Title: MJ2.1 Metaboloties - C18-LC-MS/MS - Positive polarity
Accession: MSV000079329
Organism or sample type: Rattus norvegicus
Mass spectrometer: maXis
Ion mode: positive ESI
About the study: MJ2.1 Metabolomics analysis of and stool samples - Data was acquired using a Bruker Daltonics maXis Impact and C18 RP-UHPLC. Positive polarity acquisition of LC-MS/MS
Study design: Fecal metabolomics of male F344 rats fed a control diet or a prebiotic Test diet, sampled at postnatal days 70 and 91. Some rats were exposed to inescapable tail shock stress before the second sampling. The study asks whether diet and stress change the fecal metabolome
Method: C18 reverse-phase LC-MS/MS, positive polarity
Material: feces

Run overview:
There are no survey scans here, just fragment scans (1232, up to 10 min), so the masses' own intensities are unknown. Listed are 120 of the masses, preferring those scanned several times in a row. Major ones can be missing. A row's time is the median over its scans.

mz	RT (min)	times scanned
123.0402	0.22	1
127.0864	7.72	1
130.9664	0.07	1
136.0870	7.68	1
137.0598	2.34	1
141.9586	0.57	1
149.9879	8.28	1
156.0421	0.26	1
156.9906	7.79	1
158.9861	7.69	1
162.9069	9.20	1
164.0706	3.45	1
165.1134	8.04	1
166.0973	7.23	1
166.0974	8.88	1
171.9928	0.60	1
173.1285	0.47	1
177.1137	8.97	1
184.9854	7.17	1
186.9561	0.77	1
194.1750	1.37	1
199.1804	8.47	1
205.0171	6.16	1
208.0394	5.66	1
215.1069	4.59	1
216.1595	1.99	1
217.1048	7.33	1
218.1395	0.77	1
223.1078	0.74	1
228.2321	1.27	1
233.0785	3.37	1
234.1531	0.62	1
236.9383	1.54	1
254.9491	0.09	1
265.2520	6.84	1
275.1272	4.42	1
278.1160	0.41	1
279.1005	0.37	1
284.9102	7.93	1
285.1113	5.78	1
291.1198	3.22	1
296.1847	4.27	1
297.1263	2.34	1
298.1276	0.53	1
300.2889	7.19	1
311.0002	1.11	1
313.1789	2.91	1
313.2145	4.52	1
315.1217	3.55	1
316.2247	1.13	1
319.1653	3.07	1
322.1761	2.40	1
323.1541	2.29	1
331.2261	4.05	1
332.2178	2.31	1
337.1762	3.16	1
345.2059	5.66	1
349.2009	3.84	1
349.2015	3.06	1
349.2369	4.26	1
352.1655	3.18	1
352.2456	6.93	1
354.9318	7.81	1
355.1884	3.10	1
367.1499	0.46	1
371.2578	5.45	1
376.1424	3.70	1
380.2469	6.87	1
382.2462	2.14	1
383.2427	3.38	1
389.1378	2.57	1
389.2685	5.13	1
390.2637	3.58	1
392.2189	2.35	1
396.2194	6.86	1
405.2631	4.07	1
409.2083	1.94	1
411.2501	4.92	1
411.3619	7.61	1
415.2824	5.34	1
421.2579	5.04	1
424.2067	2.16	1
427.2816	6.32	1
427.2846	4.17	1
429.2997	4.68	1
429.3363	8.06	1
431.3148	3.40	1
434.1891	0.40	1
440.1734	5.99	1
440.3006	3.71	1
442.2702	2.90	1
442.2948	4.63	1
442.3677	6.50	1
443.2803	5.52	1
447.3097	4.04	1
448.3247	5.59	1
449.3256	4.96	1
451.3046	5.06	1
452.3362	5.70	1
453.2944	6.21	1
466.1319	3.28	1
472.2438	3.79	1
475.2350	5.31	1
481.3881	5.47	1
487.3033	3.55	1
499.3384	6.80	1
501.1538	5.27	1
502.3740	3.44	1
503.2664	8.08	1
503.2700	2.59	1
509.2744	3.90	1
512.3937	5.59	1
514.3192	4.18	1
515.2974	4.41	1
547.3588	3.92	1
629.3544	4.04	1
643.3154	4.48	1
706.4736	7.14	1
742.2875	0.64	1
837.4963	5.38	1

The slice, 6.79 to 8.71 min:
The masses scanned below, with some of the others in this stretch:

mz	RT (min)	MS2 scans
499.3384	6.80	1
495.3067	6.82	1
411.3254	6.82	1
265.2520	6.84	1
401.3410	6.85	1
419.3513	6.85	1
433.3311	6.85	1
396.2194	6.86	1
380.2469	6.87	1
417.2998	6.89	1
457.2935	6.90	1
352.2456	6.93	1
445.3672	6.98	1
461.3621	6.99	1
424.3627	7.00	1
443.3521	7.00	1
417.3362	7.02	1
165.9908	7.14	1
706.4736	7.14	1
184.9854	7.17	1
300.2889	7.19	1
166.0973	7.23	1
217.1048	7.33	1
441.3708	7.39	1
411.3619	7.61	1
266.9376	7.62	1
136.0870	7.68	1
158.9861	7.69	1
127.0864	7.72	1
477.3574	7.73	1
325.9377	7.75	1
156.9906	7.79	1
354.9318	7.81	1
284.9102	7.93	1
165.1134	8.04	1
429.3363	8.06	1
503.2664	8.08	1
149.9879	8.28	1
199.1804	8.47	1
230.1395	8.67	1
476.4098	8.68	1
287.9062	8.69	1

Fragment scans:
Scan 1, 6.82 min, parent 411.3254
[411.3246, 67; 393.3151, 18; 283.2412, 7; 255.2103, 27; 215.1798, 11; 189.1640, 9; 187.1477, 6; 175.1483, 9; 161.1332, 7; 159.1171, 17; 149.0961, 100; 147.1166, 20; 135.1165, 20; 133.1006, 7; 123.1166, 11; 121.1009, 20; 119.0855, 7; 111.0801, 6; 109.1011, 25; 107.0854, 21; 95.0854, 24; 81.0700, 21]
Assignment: The ion is C28H43O2+. (p = 0.99).
Fragment ions:
m/z 411.3246 C28H43O2+ (precursor)
m/z 393.3151 C28H41O+ (loss of H2O)
m/z 283.2412 C21H31+
m/z 255.2103 C19H27+
m/z 215.1798 C16H23+
m/z 189.1640 C14H21+
m/z 187.1477 C14H19+
m/z 175.1483 C13H19+
m/z 161.1332 C12H17+
m/z 159.1171 C12H15+
m/z 149.0961 C10H13O+
m/z 147.1166 C11H15+
m/z 135.1165 C10H15+
m/z 133.1006 C10H13+
m/z 123.1166 C9H15+
m/z 121.1009 C9H13+
m/z 119.0855 C9H11+
m/z 111.0801 C7H11O+
m/z 109.1011 C8H13+
m/z 107.0854 C8H11+
m/z 95.0854 C7H11+
m/z 81.0700 C6H9+

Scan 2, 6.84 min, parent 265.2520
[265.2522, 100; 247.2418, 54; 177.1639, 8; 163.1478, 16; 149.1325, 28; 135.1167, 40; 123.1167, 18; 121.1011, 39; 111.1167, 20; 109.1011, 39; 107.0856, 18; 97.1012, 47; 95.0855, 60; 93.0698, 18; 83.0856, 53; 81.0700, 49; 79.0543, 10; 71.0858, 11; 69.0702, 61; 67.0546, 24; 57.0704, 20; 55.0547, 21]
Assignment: Lipid FA 18:1 (C18H34O2, [M+H-H2O]+), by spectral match. Compound class: fatty acid.
Fragment ions:
m/z 265.2522 C18H33O+ (precursor)
m/z 247.2418 C18H31+ (loss of H2O)
m/z 177.1639 C13H21+ (loss of C5H12O)
m/z 163.1478 C12H19+
m/z 149.1325 C11H17+
m/z 135.1167 C10H15+
m/z 123.1167 C9H15+
m/z 121.1011 C9H13+
m/z 111.1167 C8H15+
m/z 109.1011 C8H13+
m/z 107.0856 C8H11+
m/z 97.1012 C7H13+
m/z 95.0855 C7H11+
m/z 93.0698 C7H9+
m/z 83.0856 C6H11+
m/z 81.0700 C6H9+
m/z 79.0543 C6H7+
m/z 71.0858 C5H11+
m/z 69.0702 C5H9+
m/z 67.0546 C5H7+
m/z 57.0704 C4H9+
m/z 55.0547 C4H7+

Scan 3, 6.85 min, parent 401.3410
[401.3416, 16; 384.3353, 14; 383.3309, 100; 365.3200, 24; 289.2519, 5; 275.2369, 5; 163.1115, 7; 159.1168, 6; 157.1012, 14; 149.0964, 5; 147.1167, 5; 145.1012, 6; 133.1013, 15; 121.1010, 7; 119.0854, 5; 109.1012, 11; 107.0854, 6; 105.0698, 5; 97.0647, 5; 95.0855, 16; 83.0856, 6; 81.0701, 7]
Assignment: The ion is C27H45O2+. (p = 1.00). Class: Steroids and steroid derivatives.
Fragment ions:
m/z 401.3416 C27H45O2+ (precursor)
m/z 383.3309 C27H43O+ (loss of H2O)
m/z 365.3200 C27H41+ (loss of 2 H2O)
m/z 289.2519 C20H33O+
m/z 275.2369 C19H31O+
m/z 163.1115 C11H15O+
m/z 159.1168 C12H15+
m/z 157.1012 C12H13+
m/z 149.0964 C10H13O+
m/z 147.1167 C11H15+
m/z 145.1012 C11H13+
m/z 133.1013 C10H13+
m/z 121.1010 C9H13+
m/z 119.0854 C9H11+
m/z 109.1012 C8H13+
m/z 107.0854 C8H11+
m/z 105.0698 C8H9+
m/z 97.0647 C6H9O+
m/z 95.0855 C7H11+
m/z 83.0856 C6H11+
m/z 81.0701 C6H9+

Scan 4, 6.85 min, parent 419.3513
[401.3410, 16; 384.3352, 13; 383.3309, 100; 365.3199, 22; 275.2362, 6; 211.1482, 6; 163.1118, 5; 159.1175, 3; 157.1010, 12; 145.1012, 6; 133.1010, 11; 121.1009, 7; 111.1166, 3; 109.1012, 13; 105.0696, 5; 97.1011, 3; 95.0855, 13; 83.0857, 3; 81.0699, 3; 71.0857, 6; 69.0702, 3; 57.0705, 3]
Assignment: C27H47O3+; most likely C27H46O3 as [M+H]+. No structure assigned. (p = 0.98). Class: Steroids and steroid derivatives.
Fragment ions:
m/z 401.3410 C27H45O2+ (loss of H2O)
m/z 383.3309 C27H43O+ (loss of 2 H2O)
m/z 365.3199 C27H41+ (loss of 3 H2O)
m/z 275.2362 C19H31O+
m/z 211.1482 C16H19+
m/z 163.1118 C11H15O+
m/z 157.1010 C12H13+
m/z 145.1012 C11H13+
m/z 133.1010 C10H13+
m/z 121.1009 C9H13+
m/z 109.1012 C8H13+
m/z 105.0696 C8H9+
m/z 95.0855 C7H11+
m/z 71.0857 C5H11+

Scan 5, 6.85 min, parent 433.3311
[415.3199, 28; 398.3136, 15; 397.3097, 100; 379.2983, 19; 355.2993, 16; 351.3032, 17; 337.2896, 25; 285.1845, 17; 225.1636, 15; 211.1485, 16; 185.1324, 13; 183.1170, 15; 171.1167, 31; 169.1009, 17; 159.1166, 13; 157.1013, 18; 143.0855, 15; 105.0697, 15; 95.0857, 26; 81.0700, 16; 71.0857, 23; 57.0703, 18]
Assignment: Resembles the [M+H]+ spectrum of cholestan-6-oxo-3,5-diol (LMST01010126) (CC(C)CCCC(C)C1CCC2C3CC(=O)C4(O)CC(O)CCC4(C)C3CCC12C, m/z 419.3520); the precursor differs by +O -H2. Ion C27H45O4+, neutral C27H44O4. The scaffold is a hypothesis.
Fragment ions:
m/z 415.3199 C27H43O3+ (loss of H2O)
m/z 397.3097 C27H41O2+ (loss of 2 H2O)
m/z 379.2983 C27H39O+ (loss of 3 H2O)
m/z 355.2993 C25H39O+ (loss of C2H6O3)
m/z 211.1485 C16H19+
m/z 185.1324 C14H17+
m/z 171.1167 C13H15+
m/z 159.1166 C12H15+
m/z 157.1013 C12H13+
m/z 143.0855 C11H11+
m/z 105.0697 C8H9+
m/z 95.0857 C7H11+
m/z 81.0700 C6H9+
m/z 71.0857 C5H11+
m/z 57.0703 C4H9+

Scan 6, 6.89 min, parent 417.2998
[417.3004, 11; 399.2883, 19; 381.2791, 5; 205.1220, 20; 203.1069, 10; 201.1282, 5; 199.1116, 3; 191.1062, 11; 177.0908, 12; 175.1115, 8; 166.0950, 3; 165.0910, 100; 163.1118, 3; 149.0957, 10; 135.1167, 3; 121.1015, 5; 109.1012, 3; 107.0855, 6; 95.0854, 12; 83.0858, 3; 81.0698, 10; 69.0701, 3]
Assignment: The ion is C26H41O4+. (p = 1.00). Class: Prenol lipids.
Fragment ions:
m/z 417.3004 C26H41O4+ (precursor)
m/z 399.2883 C26H39O3+ (loss of H2O)
m/z 381.2791 C26H37O2+ (loss of 2 H2O)
m/z 205.1220 C13H17O2+
m/z 203.1069 C13H15O2+
m/z 201.1282 C14H17O+
m/z 191.1062 C12H15O2+
m/z 177.0908 C11H13O2+
m/z 175.1115 C12H15O+
m/z 165.0910 C10H13O2+
m/z 149.0957 C10H13O+
m/z 121.1015 C9H13+
m/z 107.0855 C8H11+
m/z 95.0854 C7H11+
m/z 81.0698 C6H9+

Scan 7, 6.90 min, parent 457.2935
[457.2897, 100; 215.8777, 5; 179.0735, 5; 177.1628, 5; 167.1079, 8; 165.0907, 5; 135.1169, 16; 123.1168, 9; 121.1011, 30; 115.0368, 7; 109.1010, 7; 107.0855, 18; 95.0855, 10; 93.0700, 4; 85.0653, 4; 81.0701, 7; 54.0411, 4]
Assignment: Small ions: 135.1169 C10H15+, 123.1168 C9H15+, 121.1011 C9H13+, 109.1010 C8H13+, 107.0855 C8H11+, 95.0855 C7H11+, 93.0700 C7H9+, 85.0653 C5H9O+, 81.0701 C6H9+. Formula: undetermined. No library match.

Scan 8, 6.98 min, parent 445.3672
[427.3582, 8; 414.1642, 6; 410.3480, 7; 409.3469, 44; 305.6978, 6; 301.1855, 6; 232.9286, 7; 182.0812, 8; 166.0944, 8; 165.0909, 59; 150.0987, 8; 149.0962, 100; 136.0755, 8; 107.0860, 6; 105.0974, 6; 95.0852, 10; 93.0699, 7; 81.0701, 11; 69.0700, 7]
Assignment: The ion is C29H49O3+. (p = 0.93).
Fragment ions:
m/z 427.3582 C29H47O2+ (loss of H2O)
m/z 409.3469 C29H45O+ (loss of 2 H2O)
m/z 165.0909 C10H13O2+
m/z 149.0962 C10H13O+
m/z 107.0860 C8H11+
m/z 95.0852 C7H11+
m/z 93.0699 C7H9+
m/z 81.0701 C6H9+
m/z 69.0700 C5H9+

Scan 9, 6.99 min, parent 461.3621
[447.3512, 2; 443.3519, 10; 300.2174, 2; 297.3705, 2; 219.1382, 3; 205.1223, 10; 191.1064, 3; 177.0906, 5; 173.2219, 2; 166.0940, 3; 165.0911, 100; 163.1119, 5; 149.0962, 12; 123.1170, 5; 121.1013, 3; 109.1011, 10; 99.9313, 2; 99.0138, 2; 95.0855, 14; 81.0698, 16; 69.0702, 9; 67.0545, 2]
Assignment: The ion is C29H49O4+. (p = 1.00). Class: Prenol lipids.
Fragment ions:
m/z 443.3519 C29H47O3+ (loss of H2O)
m/z 205.1223 C13H17O2+
m/z 177.0906 C11H13O2+
m/z 165.0911 C10H13O2+
m/z 163.1119 C11H15O+
m/z 149.0962 C10H13O+
m/z 123.1170 C9H15+
m/z 109.1011 C8H13+
m/z 95.0855 C7H11+
m/z 81.0698 C6H9+
m/z 69.0702 C5H9+

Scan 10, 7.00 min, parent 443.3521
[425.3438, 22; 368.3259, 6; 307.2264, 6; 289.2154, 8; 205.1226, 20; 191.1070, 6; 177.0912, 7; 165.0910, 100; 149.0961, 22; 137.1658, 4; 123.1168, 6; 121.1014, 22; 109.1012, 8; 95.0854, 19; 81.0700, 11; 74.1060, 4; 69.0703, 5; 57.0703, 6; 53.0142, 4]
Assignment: The ion is C29H47O3+. (p = 0.96). Class: Prenol lipids.
Fragment ions:
m/z 307.2264 C19H31O3+
m/z 289.2154 C19H29O2+
m/z 205.1226 C13H17O2+
m/z 191.1070 C12H15O2+
m/z 177.0912 C11H13O2+
m/z 165.0910 C10H13O2+
m/z 149.0961 C10H13O+
m/z 123.1168 C9H15+
m/z 121.1014 C9H13+
m/z 109.1012 C8H13+
m/z 95.0854 C7H11+
m/z 81.0700 C6H9+
m/z 69.0703 C5H9+
m/z 57.0703 C4H9+

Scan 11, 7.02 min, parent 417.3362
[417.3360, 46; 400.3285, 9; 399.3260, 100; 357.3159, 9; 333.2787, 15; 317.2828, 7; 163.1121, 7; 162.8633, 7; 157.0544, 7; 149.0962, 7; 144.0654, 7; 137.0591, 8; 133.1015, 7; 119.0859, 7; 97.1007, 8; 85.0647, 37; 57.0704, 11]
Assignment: The ion is C27H45O3+. (p = 0.98).
Fragment ions:
m/z 417.3360 C27H45O3+ (precursor)
m/z 399.3260 C27H43O2+ (loss of H2O)
m/z 357.3159 C25H41O+ (loss of C2H4O2)
m/z 333.2787 C22H37O2+ (loss of C5H8O)
m/z 317.2828 C22H37O+
m/z 163.1121 C11H15O+
m/z 149.0962 C10H13O+
m/z 137.0591 C8H9O2+
m/z 133.1015 C10H13+
m/z 119.0859 C9H11+
m/z 97.1007 C7H13+
m/z 85.0647 C5H9O+
m/z 57.0704 C4H9+

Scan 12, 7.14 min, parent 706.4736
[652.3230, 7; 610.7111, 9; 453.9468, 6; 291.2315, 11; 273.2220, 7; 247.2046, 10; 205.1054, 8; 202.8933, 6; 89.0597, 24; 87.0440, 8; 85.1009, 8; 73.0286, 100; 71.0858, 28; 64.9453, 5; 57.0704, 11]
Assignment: C36H68NO12+; most likely C36H64O12 as [M+NH4]+. No structure assigned. (p = 0.90).
Fragment ions:
m/z 291.2315 C19H31O2+
m/z 273.2220 C19H29O+
m/z 247.2046 C17H27O+
m/z 89.0597 C4H9O2+
m/z 87.0440 C4H7O2+
m/z 85.1009 C6H13+
m/z 73.0286 C3H5O2+
m/z 71.0858 C5H11+
m/z 57.0704 C4H9+
Ranked candidates for C36H64O12 [M+NH4]+:
CCCCCCCCCc1ccc(OCCOCCOCCOCCOCCOCCOCCOCCOCCOCCOC=O)cc1 (in silico) 15%
CCCCCCCCCc1ccc(OCCOCCOCCOCCOCCOCCOCCOCCOCCOCC(=O)OC)cc1 8%
CCCCCCCCCc1ccc(OCCOCCOCCOCCOCCOCCOCCOCCOCCOCCC(=O)O)cc1 7%
not listed 70%

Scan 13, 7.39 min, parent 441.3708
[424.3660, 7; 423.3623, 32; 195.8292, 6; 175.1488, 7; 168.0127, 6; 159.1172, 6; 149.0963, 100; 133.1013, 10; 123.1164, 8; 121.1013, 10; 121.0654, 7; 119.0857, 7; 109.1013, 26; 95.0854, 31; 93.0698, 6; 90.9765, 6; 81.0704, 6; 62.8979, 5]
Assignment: The ion is C30H49O2+. (p = 1.00).
Fragment ions:
m/z 423.3623 C30H47O+ (loss of H2O)
m/z 175.1488 C13H19+
m/z 159.1172 C12H15+
m/z 149.0963 C10H13O+
m/z 133.1013 C10H13+
m/z 123.1164 C9H15+
m/z 121.1013 C9H13+
m/z 121.0654 C8H9O+
m/z 119.0857 C9H11+
m/z 109.1013 C8H13+
m/z 95.0854 C7H11+
m/z 93.0698 C7H9+
m/z 81.0704 C6H9+

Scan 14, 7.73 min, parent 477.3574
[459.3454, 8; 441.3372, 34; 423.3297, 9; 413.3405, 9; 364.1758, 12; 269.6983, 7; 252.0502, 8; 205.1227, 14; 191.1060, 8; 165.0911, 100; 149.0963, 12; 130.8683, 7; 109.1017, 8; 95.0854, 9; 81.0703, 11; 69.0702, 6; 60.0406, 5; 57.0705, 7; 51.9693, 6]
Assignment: The ion is C29H49O5+. (p = 1.00). Class: Prenol lipids.
Fragment ions:
m/z 459.3454 C29H47O4+ (loss of H2O)
m/z 441.3372 C29H45O3+ (loss of 2 H2O)
m/z 413.3405 C28H45O2+ (loss of CH2O2 + H2O)
m/z 205.1227 C13H17O2+
m/z 191.1060 C12H15O2+
m/z 165.0911 C10H13O2+
m/z 149.0963 C10H13O+
m/z 109.1017 C8H13+
m/z 95.0854 C7H11+
m/z 81.0703 C6H9+
m/z 69.0702 C5H9+
m/z 57.0705 C4H9+

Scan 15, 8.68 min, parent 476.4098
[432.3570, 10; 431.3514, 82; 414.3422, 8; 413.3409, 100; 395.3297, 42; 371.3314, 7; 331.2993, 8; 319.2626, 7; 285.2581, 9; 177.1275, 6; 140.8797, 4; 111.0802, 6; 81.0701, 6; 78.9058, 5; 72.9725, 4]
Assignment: The ion is C30H54NO3+. (p = 0.99).
Fragment ions:
m/z 431.3514 C28H47O3+ (loss of C2H7N)
m/z 413.3409 C28H45O2+
m/z 395.3297 C28H43O+
m/z 371.3314 C26H43O+
m/z 331.2993 C23H39O+
m/z 319.2626 C21H35O2+
m/z 285.2581 C21H33+
m/z 177.1275 C12H17O+
m/z 111.0802 C7H11O+
m/z 81.0701 C6H9+

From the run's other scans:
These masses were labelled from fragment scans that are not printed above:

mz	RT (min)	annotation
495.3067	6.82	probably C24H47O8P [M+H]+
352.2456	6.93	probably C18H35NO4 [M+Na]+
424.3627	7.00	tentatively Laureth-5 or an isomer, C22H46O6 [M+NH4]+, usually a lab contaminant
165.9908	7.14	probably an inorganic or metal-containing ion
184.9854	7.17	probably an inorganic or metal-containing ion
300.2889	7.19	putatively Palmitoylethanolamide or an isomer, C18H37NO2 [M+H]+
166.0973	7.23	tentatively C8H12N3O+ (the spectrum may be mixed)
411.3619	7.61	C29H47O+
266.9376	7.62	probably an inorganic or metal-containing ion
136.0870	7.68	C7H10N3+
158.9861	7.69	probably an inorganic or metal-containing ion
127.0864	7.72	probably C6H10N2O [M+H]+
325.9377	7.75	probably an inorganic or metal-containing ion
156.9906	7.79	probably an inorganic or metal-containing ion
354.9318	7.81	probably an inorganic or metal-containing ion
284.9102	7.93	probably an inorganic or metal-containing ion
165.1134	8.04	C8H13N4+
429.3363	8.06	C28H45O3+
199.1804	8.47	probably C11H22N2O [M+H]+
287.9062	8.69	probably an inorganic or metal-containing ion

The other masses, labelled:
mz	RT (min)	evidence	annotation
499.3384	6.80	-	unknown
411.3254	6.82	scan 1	C28H43O2+
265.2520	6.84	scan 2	putatively FA 18:1, C18H34O2 [M+H-H2O]+
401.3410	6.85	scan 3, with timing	probably [M+H-H2O]+ of the molecule that gives 419.3513 (C27H46O3)
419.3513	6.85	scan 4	probably C27H46O3 [M+H]+
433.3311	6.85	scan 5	probably C27H44O4 [M+H]+
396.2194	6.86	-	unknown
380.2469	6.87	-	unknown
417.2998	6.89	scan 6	C26H41O4+
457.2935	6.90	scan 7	unknown
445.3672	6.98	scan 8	C29H49O3+
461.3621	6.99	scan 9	C29H49O4+
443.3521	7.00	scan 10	C29H47O3+
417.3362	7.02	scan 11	C27H45O3+
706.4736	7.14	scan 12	probably C36H64O12 [M+NH4]+
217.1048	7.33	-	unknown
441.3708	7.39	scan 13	C30H49O2+
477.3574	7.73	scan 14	C29H49O5+
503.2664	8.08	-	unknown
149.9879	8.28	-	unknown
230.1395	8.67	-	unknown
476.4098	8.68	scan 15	C30H54NO3+

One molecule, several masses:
- At 6.85 min, 2 masses probably come from one molecule, C27H46O3: 419.3513 [M+H]+ and 401.3410 [M+H-H2O]+.